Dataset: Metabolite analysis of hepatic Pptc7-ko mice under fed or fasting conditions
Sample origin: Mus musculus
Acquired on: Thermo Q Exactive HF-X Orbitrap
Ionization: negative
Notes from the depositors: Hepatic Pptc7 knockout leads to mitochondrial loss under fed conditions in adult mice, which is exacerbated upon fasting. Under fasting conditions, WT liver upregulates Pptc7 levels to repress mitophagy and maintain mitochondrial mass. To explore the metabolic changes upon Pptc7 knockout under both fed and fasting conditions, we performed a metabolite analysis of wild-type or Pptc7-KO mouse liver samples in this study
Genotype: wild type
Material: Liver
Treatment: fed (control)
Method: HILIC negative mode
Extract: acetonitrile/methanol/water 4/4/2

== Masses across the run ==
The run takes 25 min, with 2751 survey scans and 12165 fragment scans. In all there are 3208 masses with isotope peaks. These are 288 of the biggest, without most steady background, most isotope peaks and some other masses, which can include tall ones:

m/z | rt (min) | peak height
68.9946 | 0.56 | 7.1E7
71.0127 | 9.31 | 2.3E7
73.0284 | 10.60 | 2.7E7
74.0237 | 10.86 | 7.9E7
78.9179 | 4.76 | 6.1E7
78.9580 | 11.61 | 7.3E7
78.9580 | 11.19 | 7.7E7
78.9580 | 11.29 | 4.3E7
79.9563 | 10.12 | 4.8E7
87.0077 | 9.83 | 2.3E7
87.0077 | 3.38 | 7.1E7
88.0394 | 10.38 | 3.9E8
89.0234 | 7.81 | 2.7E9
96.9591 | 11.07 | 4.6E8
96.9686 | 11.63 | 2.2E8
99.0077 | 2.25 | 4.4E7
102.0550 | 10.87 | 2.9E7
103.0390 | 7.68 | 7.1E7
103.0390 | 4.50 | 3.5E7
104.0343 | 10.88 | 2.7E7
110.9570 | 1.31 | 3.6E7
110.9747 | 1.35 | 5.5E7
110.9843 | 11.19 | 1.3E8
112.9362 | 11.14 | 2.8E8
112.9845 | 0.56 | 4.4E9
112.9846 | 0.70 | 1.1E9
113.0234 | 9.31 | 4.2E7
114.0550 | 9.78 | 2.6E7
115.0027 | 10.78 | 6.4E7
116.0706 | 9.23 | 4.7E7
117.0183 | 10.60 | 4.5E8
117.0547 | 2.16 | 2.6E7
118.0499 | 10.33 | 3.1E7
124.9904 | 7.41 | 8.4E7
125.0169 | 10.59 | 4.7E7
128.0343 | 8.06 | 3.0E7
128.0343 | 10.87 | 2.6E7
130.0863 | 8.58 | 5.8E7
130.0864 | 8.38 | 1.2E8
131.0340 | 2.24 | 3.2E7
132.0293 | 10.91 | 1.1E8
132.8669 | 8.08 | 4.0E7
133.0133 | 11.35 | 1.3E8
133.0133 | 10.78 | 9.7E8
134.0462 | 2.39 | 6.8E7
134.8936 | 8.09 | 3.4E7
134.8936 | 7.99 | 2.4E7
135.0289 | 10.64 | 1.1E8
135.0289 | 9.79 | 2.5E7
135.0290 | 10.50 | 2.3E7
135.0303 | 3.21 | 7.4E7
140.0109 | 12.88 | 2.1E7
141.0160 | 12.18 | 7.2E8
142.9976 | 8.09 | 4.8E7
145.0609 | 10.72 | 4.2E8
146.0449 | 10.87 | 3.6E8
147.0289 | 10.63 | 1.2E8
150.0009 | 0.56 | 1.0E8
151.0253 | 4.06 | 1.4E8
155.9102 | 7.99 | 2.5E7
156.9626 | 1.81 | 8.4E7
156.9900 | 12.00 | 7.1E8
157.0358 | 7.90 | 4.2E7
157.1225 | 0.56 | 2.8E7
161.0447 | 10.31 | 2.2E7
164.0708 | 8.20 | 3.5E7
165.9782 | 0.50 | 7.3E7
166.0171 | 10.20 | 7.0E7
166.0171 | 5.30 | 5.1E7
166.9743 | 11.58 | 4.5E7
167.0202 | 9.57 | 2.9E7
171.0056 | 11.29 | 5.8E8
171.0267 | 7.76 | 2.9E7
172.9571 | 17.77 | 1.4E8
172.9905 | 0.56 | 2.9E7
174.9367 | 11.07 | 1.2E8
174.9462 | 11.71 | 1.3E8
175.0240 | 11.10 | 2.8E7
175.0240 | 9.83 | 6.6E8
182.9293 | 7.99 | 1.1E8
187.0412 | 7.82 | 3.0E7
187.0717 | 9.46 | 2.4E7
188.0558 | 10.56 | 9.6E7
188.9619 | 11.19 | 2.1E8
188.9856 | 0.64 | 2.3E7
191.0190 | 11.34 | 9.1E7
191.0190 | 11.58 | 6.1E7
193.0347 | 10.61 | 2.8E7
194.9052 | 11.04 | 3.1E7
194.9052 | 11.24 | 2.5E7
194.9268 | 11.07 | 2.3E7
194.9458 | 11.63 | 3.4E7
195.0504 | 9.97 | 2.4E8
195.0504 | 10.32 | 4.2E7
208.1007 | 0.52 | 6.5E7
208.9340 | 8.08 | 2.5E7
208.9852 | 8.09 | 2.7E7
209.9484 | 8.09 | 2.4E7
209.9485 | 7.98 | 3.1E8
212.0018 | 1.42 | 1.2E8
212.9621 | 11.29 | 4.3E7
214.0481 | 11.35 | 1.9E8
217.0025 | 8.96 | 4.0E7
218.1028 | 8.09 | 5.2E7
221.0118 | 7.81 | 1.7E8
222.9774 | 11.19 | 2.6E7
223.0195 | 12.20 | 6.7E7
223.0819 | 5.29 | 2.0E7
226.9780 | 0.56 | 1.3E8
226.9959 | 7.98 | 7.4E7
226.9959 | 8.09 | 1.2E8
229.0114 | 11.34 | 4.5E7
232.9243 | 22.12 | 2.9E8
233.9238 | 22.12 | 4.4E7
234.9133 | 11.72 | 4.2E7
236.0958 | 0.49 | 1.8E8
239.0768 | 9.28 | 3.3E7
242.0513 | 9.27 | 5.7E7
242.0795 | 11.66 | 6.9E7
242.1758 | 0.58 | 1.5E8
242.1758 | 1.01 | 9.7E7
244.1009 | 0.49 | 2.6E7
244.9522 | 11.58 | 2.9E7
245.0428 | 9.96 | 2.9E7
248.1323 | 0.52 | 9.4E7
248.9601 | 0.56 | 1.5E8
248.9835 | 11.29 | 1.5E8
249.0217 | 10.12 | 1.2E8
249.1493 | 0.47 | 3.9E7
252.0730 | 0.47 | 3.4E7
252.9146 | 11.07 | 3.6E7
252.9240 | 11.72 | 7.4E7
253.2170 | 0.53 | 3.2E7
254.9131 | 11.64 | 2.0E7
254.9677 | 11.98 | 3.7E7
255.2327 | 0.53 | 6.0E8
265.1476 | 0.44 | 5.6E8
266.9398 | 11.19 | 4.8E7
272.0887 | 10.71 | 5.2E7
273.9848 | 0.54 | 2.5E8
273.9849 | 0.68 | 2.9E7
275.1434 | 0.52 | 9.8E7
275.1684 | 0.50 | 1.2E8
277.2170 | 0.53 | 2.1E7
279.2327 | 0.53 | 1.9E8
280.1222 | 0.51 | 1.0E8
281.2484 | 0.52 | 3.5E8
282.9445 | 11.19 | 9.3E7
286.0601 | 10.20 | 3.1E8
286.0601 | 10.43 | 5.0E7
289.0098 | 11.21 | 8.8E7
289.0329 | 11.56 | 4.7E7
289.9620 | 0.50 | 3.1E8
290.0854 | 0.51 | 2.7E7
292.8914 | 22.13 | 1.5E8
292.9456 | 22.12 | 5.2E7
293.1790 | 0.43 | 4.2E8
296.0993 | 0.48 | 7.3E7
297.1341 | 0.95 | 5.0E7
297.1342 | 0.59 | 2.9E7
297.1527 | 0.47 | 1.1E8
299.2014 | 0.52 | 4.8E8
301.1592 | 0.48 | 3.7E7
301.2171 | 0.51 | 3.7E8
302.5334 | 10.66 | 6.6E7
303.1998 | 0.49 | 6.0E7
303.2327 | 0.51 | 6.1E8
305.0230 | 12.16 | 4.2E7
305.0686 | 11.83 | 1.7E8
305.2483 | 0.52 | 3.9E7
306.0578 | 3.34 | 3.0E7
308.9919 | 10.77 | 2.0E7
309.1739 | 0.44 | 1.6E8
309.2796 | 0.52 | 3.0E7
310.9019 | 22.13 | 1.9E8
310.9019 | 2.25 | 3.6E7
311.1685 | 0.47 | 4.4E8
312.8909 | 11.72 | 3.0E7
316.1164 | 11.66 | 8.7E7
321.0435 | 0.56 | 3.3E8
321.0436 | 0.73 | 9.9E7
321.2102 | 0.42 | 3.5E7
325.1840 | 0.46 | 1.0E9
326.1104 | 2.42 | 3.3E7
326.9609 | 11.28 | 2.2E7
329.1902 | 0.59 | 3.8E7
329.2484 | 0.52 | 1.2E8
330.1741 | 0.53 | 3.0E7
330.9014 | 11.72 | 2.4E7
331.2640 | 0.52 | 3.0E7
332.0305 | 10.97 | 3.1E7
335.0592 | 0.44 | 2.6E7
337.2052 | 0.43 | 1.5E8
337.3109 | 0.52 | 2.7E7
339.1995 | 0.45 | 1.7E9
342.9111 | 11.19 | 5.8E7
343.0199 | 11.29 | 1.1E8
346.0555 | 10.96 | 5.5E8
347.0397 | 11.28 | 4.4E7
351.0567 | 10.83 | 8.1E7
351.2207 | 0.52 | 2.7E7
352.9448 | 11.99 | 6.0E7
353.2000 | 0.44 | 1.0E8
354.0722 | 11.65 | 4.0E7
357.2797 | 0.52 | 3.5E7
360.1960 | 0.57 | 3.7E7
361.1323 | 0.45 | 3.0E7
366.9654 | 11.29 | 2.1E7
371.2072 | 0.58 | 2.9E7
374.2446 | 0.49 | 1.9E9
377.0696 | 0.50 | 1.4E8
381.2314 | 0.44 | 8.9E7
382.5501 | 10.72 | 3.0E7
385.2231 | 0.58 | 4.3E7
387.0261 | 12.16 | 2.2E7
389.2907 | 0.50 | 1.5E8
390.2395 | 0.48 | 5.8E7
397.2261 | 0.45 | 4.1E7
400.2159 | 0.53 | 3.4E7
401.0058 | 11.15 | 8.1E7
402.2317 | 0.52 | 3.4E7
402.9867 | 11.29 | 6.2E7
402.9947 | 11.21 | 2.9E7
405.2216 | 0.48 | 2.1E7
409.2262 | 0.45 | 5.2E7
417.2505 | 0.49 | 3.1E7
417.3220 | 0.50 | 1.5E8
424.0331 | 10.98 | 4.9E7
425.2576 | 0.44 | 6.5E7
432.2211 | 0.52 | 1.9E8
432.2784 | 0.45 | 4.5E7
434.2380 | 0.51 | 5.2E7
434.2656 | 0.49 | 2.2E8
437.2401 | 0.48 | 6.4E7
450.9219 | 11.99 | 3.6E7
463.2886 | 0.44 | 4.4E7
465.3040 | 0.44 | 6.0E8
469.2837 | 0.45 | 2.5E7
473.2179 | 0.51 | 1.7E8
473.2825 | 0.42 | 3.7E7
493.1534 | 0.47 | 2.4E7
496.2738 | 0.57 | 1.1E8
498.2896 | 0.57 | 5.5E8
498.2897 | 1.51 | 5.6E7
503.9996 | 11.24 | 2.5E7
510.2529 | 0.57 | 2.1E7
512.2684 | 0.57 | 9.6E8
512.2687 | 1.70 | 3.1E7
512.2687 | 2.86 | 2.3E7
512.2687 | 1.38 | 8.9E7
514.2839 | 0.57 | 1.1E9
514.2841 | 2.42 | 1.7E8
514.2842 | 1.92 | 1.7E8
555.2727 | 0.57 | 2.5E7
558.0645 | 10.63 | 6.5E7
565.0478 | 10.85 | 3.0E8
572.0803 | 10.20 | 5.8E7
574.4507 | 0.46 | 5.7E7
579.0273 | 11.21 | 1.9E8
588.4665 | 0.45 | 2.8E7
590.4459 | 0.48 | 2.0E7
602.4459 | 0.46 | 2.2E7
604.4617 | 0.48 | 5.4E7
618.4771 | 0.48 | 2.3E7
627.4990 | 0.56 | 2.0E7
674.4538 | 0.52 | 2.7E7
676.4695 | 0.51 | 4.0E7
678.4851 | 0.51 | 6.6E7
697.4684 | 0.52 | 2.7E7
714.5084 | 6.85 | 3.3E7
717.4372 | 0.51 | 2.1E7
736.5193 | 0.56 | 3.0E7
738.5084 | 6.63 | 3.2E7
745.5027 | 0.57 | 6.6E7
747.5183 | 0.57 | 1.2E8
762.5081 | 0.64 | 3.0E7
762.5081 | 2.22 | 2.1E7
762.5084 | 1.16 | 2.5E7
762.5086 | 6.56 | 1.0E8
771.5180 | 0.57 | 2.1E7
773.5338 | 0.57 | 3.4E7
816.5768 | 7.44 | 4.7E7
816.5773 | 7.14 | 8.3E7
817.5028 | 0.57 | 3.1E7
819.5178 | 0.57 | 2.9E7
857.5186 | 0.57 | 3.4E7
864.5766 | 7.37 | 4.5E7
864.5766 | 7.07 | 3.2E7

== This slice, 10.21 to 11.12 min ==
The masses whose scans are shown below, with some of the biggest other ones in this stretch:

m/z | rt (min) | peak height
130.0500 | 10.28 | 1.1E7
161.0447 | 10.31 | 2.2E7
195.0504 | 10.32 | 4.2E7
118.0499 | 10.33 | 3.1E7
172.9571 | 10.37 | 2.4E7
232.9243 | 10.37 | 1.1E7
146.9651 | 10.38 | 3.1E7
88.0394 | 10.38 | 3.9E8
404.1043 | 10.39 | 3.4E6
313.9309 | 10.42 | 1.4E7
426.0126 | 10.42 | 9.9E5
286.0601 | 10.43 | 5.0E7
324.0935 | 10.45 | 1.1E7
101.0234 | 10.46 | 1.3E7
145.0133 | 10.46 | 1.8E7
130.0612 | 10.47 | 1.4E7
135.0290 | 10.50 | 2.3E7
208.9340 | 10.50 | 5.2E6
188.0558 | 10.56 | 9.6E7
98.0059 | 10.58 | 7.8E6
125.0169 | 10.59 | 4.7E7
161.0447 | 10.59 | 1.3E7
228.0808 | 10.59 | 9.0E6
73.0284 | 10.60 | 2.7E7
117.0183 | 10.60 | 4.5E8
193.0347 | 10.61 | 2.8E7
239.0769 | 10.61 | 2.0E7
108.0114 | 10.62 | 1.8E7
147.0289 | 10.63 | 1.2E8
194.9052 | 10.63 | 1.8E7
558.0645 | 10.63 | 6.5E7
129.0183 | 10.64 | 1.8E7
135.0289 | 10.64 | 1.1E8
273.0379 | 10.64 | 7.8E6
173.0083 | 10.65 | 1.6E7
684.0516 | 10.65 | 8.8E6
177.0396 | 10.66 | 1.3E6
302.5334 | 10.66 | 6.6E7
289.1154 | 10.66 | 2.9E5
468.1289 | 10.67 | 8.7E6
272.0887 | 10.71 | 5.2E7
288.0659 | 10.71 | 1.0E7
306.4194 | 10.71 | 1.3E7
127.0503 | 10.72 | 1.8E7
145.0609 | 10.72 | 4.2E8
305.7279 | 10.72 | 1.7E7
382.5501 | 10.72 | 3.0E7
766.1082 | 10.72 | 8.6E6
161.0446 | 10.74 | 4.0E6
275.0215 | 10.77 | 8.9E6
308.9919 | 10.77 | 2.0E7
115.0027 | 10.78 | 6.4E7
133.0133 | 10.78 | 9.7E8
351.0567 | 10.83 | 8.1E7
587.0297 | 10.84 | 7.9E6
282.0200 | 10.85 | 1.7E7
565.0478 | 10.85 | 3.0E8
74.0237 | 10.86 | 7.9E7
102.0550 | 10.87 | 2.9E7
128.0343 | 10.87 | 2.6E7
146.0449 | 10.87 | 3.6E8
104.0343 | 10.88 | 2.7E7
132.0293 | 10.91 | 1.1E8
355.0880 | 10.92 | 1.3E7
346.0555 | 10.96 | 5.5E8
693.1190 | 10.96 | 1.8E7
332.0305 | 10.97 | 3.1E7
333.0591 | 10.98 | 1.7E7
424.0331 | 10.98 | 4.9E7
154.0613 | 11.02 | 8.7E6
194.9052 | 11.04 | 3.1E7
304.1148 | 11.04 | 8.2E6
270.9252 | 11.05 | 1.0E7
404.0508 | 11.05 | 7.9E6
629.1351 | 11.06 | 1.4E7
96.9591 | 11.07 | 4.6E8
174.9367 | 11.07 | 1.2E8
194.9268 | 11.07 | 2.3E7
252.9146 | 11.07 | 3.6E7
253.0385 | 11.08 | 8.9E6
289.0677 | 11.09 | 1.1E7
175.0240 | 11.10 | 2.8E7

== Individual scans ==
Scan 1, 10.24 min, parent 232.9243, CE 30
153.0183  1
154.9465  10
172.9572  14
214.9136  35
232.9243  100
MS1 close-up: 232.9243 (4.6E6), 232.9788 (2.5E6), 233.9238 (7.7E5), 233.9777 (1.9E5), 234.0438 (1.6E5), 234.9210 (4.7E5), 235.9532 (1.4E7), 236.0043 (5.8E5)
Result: Reads as inorganic or metal-containing ion.

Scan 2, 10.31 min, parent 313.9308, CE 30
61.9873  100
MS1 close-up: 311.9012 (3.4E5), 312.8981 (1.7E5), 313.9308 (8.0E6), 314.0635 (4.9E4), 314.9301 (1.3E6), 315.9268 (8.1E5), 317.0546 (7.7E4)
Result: Reads as inorganic or metal-containing ion. A better scan would help confirm this.

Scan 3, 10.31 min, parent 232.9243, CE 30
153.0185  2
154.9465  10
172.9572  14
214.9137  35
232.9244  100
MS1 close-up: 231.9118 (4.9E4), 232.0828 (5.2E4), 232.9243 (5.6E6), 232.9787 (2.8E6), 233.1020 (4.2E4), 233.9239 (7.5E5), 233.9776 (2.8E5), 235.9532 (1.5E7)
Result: Reads as inorganic or metal-containing ion.

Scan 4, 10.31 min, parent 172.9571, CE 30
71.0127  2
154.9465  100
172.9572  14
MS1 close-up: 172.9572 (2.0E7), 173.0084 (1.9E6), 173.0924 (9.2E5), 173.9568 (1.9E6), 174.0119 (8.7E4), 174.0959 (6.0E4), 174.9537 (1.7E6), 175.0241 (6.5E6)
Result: Reads as inorganic or metal-containing ion.

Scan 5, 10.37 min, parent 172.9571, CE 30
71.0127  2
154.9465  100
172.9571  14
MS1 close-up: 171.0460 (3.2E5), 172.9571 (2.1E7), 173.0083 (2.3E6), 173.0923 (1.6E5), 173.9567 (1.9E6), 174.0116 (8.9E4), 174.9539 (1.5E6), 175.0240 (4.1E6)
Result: Reads as inorganic or metal-containing ion.

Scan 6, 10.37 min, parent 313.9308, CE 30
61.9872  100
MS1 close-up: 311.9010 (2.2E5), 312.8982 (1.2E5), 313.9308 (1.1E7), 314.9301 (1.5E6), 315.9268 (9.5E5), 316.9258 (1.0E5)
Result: Reads as inorganic or metal-containing ion. A better scan would help confirm this.

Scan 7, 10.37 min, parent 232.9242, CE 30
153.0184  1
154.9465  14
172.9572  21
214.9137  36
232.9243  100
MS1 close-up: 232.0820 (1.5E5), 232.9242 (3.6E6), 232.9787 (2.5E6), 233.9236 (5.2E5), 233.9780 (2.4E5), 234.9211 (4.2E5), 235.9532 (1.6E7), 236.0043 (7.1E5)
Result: Reads as inorganic or metal-containing ion.

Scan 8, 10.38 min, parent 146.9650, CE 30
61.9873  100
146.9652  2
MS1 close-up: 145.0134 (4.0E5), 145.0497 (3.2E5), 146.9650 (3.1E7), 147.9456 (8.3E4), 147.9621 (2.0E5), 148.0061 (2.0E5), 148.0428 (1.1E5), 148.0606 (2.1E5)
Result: Reads as inorganic or metal-containing ion.

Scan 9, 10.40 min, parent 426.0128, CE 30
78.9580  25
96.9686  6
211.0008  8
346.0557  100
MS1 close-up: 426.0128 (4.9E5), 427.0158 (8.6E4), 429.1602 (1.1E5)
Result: Ion formula C10H13N5O10PS-; adduct and structure open.

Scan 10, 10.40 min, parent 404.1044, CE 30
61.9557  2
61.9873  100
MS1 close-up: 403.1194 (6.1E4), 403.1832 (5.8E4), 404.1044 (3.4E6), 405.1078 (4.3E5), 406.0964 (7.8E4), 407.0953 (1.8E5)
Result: Tentative composition C12H22NO14-.

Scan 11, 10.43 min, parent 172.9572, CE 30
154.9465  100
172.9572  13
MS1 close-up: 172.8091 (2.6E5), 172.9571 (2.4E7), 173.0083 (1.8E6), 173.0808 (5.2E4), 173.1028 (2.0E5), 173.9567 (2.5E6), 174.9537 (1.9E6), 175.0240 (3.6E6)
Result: Reads as inorganic or metal-containing ion.

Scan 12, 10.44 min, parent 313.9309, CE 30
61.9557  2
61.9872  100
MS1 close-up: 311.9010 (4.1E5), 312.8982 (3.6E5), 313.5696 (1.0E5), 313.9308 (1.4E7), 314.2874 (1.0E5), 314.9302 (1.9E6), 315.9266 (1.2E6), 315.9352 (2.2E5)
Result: Reads as inorganic or metal-containing ion. A better scan would help confirm this.

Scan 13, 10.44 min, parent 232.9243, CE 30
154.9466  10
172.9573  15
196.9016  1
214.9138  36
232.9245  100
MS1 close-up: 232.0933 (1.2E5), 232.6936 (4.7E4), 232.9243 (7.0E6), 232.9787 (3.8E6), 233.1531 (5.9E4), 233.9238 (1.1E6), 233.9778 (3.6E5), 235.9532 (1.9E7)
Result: Reads as inorganic or metal-containing ion.

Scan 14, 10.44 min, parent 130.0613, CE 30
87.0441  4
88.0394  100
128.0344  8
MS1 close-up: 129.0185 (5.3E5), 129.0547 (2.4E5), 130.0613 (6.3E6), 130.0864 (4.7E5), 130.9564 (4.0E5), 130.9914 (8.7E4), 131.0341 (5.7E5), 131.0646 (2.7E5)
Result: Likely formula C4H9N3O2 ([M-H]-, ion C4H8N3O2-).
Annotated peaks: 88.0394 C3H6NO2- loss of CH2N2
Possible structures for C4H9N3O2 [M-H]- (probability): Creatine, CN(CC(=O)O)C(=N)N 0.14; none of these 0.86

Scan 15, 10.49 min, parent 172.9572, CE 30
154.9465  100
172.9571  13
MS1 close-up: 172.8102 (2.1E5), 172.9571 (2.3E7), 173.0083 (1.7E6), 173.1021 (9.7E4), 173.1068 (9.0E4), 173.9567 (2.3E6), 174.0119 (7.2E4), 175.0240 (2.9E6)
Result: Reads as inorganic or metal-containing ion.

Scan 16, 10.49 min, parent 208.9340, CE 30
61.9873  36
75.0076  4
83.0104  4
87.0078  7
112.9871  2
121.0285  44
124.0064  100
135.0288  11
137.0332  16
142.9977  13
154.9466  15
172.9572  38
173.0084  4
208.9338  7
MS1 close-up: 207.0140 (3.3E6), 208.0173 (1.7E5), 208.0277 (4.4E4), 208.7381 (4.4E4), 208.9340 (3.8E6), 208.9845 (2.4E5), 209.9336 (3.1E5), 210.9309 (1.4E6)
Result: Precursor loses HCl to 172.9572. No confident formula. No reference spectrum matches.

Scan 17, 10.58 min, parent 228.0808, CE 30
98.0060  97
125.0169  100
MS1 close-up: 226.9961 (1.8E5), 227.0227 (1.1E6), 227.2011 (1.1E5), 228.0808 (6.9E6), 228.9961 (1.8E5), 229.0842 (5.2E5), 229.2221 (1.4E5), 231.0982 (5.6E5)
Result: Likely Ergothioneine, C[N+](C)(C)C(Cc1cnc([S-])[nH]1)C(=O)O (C9H15N3O2S, [M-H]-). Likely class: Carboxylic acids and derivatives.
Annotated peaks: 98.0060 C4H4NS-; 125.0169 C5H5N2S-
Possible structures for C9H15N3O2S [M-H]- (probability): Ergothioneine, C[N+](C)(C)C(Cc1cnc([S-])[nH]1)C(=O)O 0.83; none of these 0.17

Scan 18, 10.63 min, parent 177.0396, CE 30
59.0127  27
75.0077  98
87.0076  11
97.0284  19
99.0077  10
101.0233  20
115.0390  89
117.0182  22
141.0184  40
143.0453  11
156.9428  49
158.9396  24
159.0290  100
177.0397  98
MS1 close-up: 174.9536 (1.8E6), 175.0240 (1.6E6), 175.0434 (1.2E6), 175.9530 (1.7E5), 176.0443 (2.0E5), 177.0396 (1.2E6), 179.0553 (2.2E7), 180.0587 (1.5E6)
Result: Tentative composition C6H9O6-. This ion alone may not settle the call.
Annotated peaks: 59.0127 C2H3O2-; 75.0077 C2H3O3-; 87.0076 C3H3O3- loss of C3H6O3; 97.0284 C5H5O2- loss of CH4O4; 99.0077 C4H3O3- loss of C2H6O3; 101.0233 C4H5O3- loss of C2H4O3; 115.0390 C5H7O3- loss of CH2O3; 117.0182 C4H5O4- loss of C2H4O2; 141.0184 C6H5O4- loss of 2 H2O; 159.0290 C6H7O5- loss of H2O; 177.0397 C6H9O6- (precursor)

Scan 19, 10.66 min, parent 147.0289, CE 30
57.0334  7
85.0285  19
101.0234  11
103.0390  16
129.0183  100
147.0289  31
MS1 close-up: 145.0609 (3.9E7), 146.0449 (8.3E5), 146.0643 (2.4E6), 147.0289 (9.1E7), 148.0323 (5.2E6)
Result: Ion formula C5H7O5-; adduct and structure open. Likely class: Hydroxy acids and derivatives.
Annotated peaks: 57.0334 C3H5O- loss of C2H2O4; 85.0285 C4H5O2- loss of CH2O3; 101.0234 C4H5O3- loss of CH2O2; 103.0390 C4H7O3- loss of CO2; 129.0183 C5H5O4- loss of H2O; 147.0289 C5H7O5- (precursor)

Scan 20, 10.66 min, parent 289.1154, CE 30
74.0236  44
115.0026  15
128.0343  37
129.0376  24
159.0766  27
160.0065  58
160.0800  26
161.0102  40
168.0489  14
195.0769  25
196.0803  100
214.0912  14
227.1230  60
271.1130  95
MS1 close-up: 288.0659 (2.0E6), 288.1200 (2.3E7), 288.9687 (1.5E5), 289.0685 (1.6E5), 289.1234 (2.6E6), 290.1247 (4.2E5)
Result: No confident formula. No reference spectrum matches. The spectrum may be mixed.

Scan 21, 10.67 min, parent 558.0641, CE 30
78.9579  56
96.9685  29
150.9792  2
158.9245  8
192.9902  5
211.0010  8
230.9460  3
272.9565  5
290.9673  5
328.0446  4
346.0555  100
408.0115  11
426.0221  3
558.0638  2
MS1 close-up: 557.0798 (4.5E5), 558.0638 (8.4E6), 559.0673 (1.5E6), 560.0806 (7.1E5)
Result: Putatively Adenosine 5'-diphosphoribose (C15H23N5O14P2, [M-H]-): Nc1ncnc2c1ncn2C1OC(COP(=O)(O)OP(=O)(O)OCC2OC(O)C(O)C2O)C(O)C1O Alternative with the same formula: Nc1ncnc2c1ncn2C1OC(COP(=O)(O)OP(=O)(O)OCC(O)C(O)C(O)C=O)C(O)C1O.
Annotated peaks: 78.9579 O3P-; 96.9685 H2O4P-; 150.9792 C3H4O5P-; 408.0115 C12H14N2O10P2-•; 558.0638 C15H22N5O14P2- (precursor)

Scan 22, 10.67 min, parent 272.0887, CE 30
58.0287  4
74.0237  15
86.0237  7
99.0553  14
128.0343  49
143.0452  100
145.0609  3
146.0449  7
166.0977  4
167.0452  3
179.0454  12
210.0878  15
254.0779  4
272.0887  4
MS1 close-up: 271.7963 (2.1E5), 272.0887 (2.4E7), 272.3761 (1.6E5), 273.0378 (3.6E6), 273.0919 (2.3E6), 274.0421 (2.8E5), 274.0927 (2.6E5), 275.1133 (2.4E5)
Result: Ion formula C10H14N3O6-; adduct and structure open. Likely class: Carboxylic acids and derivatives.
Annotated peaks: 58.0287 C2H4NO-; 74.0237 C2H4NO2-; 86.0237 C3H4NO2-; 99.0553 C4H7N2O-; 128.0343 C5H6NO3-; 143.0452 C5H7N2O3-; 146.0449 C5H8NO4-; 179.0454 C8H7N2O3- loss of C2H7NO3; 210.0878 C9H12N3O3- loss of CH2O3; 272.0887 C10H14N3O6- (precursor)

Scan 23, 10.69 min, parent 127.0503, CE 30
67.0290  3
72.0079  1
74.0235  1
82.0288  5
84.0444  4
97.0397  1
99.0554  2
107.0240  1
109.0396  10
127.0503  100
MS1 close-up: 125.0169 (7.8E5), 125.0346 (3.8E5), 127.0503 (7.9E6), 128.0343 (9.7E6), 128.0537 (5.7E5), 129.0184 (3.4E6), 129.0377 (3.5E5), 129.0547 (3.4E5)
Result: Ion formula C5H7N2O2-; adduct and structure open.
Annotated peaks: 67.0290 C3H3N2- loss of C2H4O2; 72.0079 C2H2NO2- loss of C3H5N; 74.0235 C2H4NO2- loss of C3H3N; 82.0288 C4H4NO- loss of CH3NO; 84.0444 C4H6NO- loss of HNCO; 97.0397 C4H5N2O- loss of CH2O; 99.0554 C4H7N2O- loss of CO; 109.0396 C5H5N2O- loss of H2O; 127.0503 C5H7N2O2- (precursor)

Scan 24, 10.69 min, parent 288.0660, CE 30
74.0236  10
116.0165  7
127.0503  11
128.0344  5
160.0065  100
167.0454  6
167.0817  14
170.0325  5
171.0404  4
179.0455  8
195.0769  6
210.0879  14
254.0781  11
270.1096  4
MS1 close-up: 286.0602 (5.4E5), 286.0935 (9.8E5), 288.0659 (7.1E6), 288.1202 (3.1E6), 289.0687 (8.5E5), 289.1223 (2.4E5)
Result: Likely formula C10H15N3O5S ([M-H]-, ion C10H14N3O5S-). Likely class: Carboxylic acids and derivatives.
Annotated peaks: 74.0236 C2H4NO2-; 116.0165 C4H6NOS-; 127.0503 C5H7N2O2-; 128.0344 C5H6NO3-; 160.0065 C5H6NO3S-; 167.0454 C7H7N2O3-; 167.0817 C8H11N2O2-; 171.0404 C6H7N2O4-; 179.0455 C8H7N2O3-; 195.0769 C9H11N2O3- loss of CH3NO2S; 210.0879 C9H12N3O3- loss of CH2O2S; 254.0781 C10H12N3O5- loss of H2S
Possible structures for C10H15N3O5S [M-H]- (probability): O=C(O)CNC(=O)C(CS)NC(=O)C1CCC(=O)N1 (in silico) 0.12; O=C(O)CNC(=O)C(CS)NC1=NC(C(=O)O)CC1 0.05; NC(CCC1=NC(C(=O)NCC(=O)O)CS1)C(=O)O 0.05; NC1CCC(=O)NC(C(=O)NCC(=O)O)CSC1=O 0.04; O=C(O)CNC(=O)C1CSC2(CCC(C(=O)O)N2)N1 0.03; none of these 0.71

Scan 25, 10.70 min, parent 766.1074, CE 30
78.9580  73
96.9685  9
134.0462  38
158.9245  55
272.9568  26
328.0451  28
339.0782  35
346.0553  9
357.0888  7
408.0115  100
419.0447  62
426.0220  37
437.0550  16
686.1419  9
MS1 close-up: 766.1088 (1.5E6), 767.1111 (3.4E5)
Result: Formula C21H36N7O16P3S, ion [M-H]-. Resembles Coenzyme a (CC(C)(COP(=O)(O)OP(=O)(O)OCC1OC(n2cnc3c(N)ncnc32)C(O)C1OP(=O)(O)O)C(O)C(=O)NCCC(=O)NCCS) but not peak for peak; possibly an isomer. Class: Nucleosides, nucleotides, and analogues / Purine nucleotides.
Annotated peaks: 134.0462 C5H4N5-

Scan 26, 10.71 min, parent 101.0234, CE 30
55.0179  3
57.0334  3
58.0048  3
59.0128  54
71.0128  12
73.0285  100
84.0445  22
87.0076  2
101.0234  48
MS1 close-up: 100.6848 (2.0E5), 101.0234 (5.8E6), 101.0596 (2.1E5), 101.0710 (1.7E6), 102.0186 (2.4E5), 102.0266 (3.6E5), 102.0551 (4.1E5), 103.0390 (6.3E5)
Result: Ion formula C4H5O3-; adduct and structure open.
Annotated peaks: 59.0128 C2H3O2- loss of C2H2O; 71.0128 C3H3O2- loss of CH2O; 73.0285 C3H5O2- loss of CO; 101.0234 C4H5O3- (precursor)

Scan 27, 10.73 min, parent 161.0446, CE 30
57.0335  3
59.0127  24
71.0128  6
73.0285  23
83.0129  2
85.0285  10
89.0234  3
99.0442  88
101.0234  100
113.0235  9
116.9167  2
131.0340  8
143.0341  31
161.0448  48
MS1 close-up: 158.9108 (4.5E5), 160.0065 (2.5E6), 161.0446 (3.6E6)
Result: Ion formula C6H9O5-; adduct and structure open.
Annotated peaks: 59.0127 C2H3O2-; 71.0128 C3H3O2- loss of C3H6O3; 73.0285 C3H5O2- loss of C3H4O3; 85.0285 C4H5O2- loss of C2H4O3; 99.0442 C5H7O2- loss of CH2O3; 101.0234 C4H5O3- loss of C2H4O2; 113.0235 C5H5O3- loss of CH4O2; 131.0340 C5H7O4- loss of CH2O; 143.0341 C6H7O4- loss of H2O; 161.0448 C6H9O5- (precursor)

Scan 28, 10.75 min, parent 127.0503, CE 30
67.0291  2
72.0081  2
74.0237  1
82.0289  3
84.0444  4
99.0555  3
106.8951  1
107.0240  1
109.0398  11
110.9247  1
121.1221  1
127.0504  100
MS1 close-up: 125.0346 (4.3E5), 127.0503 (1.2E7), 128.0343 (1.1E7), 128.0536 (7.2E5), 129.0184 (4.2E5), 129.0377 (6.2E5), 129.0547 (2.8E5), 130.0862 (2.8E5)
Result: Ion formula C5H7N2O2-; adduct and structure open.
Annotated peaks: 67.0291 C3H3N2- loss of C2H4O2; 72.0081 C2H2NO2- loss of C3H5N; 74.0237 C2H4NO2- loss of C3H3N; 82.0289 C4H4NO- loss of CH3NO; 84.0444 C4H6NO- loss of HNCO; 99.0555 C4H7N2O- loss of CO; 109.0398 C5H5N2O- loss of H2O; 127.0504 C5H7N2O2- (precursor)

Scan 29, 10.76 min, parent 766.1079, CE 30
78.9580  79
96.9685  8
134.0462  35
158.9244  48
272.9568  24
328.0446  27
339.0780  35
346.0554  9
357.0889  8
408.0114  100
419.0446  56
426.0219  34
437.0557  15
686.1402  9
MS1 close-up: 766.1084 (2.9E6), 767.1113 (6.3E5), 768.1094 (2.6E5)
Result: C21H36N7O16P3S, [M-H]-: Coenzyme a or an isomer (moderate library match). c12ncnc(N)c1ncn2C1OC(COP(=O)(O)OP(=O)(O)OCC(C)(C)C(O)C(=O)NCCC(=O)NCCS)C(OP(=O)(O)O)C1O. Belongs to Nucleosides, nucleotides, and analogues / Purine nucleotides.
Annotated peaks: 134.0462 C5H4N5-; 686.1402 C21H34N7O13P2S- loss of HPO3

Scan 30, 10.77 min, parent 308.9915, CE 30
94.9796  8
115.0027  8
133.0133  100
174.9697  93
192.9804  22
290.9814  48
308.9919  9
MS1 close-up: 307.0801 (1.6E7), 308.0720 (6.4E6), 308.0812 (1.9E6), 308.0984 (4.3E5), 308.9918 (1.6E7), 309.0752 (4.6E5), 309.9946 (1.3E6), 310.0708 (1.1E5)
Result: Candidate ion formulas, none certain: C9H9O10S-, score 0.89. Top candidate: [M-H]- of C9H10O10S. Under C9H9O10S-: assigned product ions: 290.9814 C9H7O9S-, 192.9804 C5H5O6S-, 174.9697 C5H3O5S-, 133.0133 C4H5O5-, 115.0027 C4H3O4-, 94.9796 CH3O3S-. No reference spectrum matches.

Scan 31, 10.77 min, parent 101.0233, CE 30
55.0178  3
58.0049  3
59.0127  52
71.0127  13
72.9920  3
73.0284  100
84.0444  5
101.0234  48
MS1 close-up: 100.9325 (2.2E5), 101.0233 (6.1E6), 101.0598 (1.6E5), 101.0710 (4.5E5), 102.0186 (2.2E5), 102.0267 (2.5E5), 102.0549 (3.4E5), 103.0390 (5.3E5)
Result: Ion formula C4H5O3-; adduct and structure open.
Annotated peaks: 59.0127 C2H3O2- loss of C2H2O; 71.0127 C3H3O2- loss of CH2O; 73.0284 C3H5O2- loss of CO; 101.0234 C4H5O3- (precursor)

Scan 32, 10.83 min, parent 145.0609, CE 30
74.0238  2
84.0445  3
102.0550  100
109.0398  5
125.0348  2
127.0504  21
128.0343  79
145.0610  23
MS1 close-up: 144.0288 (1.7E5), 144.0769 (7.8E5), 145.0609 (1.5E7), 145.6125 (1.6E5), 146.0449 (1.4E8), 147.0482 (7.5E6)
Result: Best structure, with high confidence: Glutamine, NC(=O)CCC(N)C(=O)O (C5H10N2O3, [M-H]-). Likely class: Carboxylic acids and derivatives.
Annotated peaks: 102.0550 C4H8NO2- loss of HNCO; 109.0398 C5H5N2O- loss of 2 H2O; 127.0504 C5H7N2O2- loss of H2O; 128.0343 C5H6NO3- loss of NH3; 145.0610 C5H9N2O3- (precursor)
Possible structures for C5H10N2O3 [M-H]- (probability): Glutamine, NC(=O)CCC(N)C(=O)O 0.91; none of these 0.09

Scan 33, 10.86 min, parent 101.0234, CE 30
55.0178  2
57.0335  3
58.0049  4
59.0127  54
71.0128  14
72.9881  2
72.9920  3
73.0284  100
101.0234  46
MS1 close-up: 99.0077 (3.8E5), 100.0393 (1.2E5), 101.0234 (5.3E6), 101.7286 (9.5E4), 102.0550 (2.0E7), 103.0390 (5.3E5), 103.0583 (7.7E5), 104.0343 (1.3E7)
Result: Ion formula C4H5O3-; adduct and structure open.
Annotated peaks: 59.0127 C2H3O2- loss of C2H2O; 71.0128 C3H3O2- loss of CH2O; 73.0284 C3H5O2- loss of CO; 101.0234 C4H5O3- (precursor)

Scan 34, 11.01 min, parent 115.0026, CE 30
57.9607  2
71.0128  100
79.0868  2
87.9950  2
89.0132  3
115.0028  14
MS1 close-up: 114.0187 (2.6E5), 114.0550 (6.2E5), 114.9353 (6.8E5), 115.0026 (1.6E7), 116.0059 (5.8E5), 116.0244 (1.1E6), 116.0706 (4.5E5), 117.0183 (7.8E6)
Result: Precursor loses CO2 to 71.0128. No confident formula. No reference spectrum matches.

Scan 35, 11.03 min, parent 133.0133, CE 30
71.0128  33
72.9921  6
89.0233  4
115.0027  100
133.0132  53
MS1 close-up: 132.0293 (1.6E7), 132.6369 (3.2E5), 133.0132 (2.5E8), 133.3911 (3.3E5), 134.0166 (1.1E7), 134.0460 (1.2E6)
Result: Likely Malic acid, O=C(O)CC(O)C(=O)O or a close isomer (C4H6O5, [M-H]-).
Annotated peaks: 71.0128 C3H3O2- loss of CH2O3; 72.9921 C2HO3- loss of C2H4O2; 115.0027 C4H3O4- loss of H2O; 133.0132 C4H5O5- (precursor)
Possible structures for C4H6O5 [M-H]- (probability): Malic acid, O=C(O)CC(O)C(=O)O 0.36; 2,3-dihydroxy-4-oxobutanoic acid, O=CC(O)C(O)C(=O)O 0.09; 2,4,4-trihydroxybut-3-enoic acid, O=C(O)C(O)C=C(O)O 0.08; 3,4,4-trihydroxybut-2-enoic acid, O=C(O)C=C(O)C(O)O 0.04; none of these 0.43

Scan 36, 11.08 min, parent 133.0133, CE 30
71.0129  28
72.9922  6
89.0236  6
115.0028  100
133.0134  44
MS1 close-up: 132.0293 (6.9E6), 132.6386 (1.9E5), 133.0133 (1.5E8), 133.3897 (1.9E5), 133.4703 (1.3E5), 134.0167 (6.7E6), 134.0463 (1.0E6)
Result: Likely Malic acid, O=C(O)CC(O)C(=O)O or a close isomer (C4H6O5, [M-H]-).
Annotated peaks: 71.0129 C3H3O2- loss of CH2O3; 72.9922 C2HO3- loss of C2H4O2; 89.0236 C3H5O3- loss of CO2; 115.0028 C4H3O4- loss of H2O; 133.0134 C4H5O5- (precursor)
Possible structures for C4H6O5 [M-H]- (probability): Malic acid, O=C(O)CC(O)C(=O)O 0.36; 2,3-dihydroxy-4-oxobutanoic acid, O=CC(O)C(O)C(=O)O 0.09; 2,4,4-trihydroxybut-3-enoic acid, O=C(O)C(O)C=C(O)O 0.08; 3,4,4-trihydroxybut-2-enoic acid, O=C(O)C=C(O)C(O)O 0.04; none of these 0.43

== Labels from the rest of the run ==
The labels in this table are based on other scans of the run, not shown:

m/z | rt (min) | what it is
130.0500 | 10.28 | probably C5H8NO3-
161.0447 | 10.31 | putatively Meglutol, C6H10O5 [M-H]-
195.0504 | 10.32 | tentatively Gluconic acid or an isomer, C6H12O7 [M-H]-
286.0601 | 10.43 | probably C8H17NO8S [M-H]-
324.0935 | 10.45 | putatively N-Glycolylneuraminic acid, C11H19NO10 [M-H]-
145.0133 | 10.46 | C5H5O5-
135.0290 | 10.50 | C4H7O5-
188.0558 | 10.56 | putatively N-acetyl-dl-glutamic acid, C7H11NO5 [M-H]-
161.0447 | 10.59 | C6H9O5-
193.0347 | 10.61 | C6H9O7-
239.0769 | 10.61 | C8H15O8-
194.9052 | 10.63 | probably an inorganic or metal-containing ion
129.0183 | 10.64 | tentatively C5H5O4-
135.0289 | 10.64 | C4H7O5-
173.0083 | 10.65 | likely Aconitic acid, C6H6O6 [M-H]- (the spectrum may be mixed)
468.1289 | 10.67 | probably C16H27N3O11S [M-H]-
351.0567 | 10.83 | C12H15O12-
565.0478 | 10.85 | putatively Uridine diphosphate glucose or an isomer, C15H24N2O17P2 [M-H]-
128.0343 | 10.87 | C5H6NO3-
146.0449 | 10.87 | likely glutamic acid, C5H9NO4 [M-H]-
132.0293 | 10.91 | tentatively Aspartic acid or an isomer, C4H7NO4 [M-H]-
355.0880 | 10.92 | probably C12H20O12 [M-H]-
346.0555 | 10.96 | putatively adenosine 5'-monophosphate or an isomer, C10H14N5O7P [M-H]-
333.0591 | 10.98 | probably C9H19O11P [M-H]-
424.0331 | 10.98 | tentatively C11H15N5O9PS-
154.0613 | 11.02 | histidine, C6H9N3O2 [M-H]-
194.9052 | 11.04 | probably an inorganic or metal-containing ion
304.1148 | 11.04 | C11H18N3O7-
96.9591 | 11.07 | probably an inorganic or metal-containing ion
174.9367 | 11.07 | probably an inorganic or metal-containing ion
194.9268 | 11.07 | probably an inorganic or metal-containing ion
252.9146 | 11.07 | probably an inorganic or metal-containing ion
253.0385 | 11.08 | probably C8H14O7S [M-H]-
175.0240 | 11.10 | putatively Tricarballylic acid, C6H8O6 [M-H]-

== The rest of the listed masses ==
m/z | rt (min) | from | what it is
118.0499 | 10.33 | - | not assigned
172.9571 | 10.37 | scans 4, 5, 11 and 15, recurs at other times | probably an inorganic or metal-containing ion (perhaps background, or a peak's tail)
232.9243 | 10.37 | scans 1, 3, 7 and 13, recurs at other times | probably an inorganic or metal-containing ion (perhaps background, or a peak's tail)
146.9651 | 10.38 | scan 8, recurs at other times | probably an inorganic or metal-containing ion (perhaps background, or a peak's tail)
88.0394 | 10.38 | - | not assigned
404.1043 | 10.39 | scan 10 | tentatively C12H22NO14-
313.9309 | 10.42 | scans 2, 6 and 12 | probably an inorganic or metal-containing ion
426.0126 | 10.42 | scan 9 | probably C10H13N5O10PS-
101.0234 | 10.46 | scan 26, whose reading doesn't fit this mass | not assigned
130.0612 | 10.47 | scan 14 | probably C4H9N3O2 [M-H]-
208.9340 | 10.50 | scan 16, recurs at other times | not assigned (perhaps background, or a peak's tail)
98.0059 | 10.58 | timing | probably an in-source fragment of the molecule that gives 228.0808 (likely Ergothioneine)
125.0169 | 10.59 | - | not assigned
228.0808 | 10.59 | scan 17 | likely Ergothioneine, C9H15N3O2S [M-H]-
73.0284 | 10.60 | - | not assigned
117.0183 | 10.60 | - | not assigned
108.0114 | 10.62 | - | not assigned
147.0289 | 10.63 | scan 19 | C5H7O5-
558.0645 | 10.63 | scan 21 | putatively Adenosine 5'-diphosphoribose or an isomer, C15H23N5O14P2 [M-H]-
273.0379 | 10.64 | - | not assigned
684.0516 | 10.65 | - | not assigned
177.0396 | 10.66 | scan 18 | tentatively C6H9O6-
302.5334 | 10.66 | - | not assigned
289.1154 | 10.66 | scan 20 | not assigned
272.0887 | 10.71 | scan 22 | C10H14N3O6-
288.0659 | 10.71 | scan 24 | probably C10H15N3O5S [M-H]-
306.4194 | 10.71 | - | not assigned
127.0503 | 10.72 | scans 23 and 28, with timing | probably [M-H-H2O]- of the molecule that gives 145.0609 (Glutamine)
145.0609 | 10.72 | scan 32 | Glutamine, C5H10N2O3 [M-H]-
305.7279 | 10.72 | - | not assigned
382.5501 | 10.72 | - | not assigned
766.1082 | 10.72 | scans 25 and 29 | tentatively Coenzyme a or an isomer, C21H36N7O16P3S [M-H]-
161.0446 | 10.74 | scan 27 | C6H9O5-
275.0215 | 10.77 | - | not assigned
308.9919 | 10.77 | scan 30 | not assigned
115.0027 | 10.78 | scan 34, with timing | probably [M-H-H2O]- of the molecule that gives 133.0133 (likely Malic acid or an isomer)
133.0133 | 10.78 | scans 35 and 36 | likely Malic acid or an isomer, C4H6O5 [M-H]-
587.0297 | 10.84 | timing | probably [M+Na-2H]- of the molecule that gives 565.0478 (putatively Uridine diphosphate glucose or an isomer)
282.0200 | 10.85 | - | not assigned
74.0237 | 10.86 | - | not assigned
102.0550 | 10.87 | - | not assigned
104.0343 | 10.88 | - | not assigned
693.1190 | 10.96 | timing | probably [2M-H]- of the molecule that gives 346.0555 (putatively adenosine 5'-monophosphate or an isomer)
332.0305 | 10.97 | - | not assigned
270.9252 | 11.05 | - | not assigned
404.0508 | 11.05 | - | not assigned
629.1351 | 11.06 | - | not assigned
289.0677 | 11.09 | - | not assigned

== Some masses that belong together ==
- At 10.59 min, 2 masses probably come from one molecule, likely Ergothioneine (C9H15N3O2S): 228.0808 [M-H]- and 98.0059 fragment.
- At 10.72 min, 2 masses probably come from one molecule, Glutamine (C5H10N2O3): 145.0609 [M-H]- and 127.0503 [M-H-H2O]-.
- At 10.78 min, 2 masses probably come from one molecule, likely Malic acid or an isomer (C4H6O5): 133.0133 [M-H]- and 115.0027 [M-H-H2O]-.
- At 10.85 min, 2 masses probably come from one molecule, putatively Uridine diphosphate glucose or an isomer (C15H24N2O17P2): 565.0478 [M-H]- and 587.0297 [M+Na-2H]-.
- At 10.96 min, 2 masses probably come from one molecule, putatively adenosine 5'-monophosphate or an isomer (C10H14N5O7P): 346.0555 [M-H]- and 693.1190 [2M-H]-.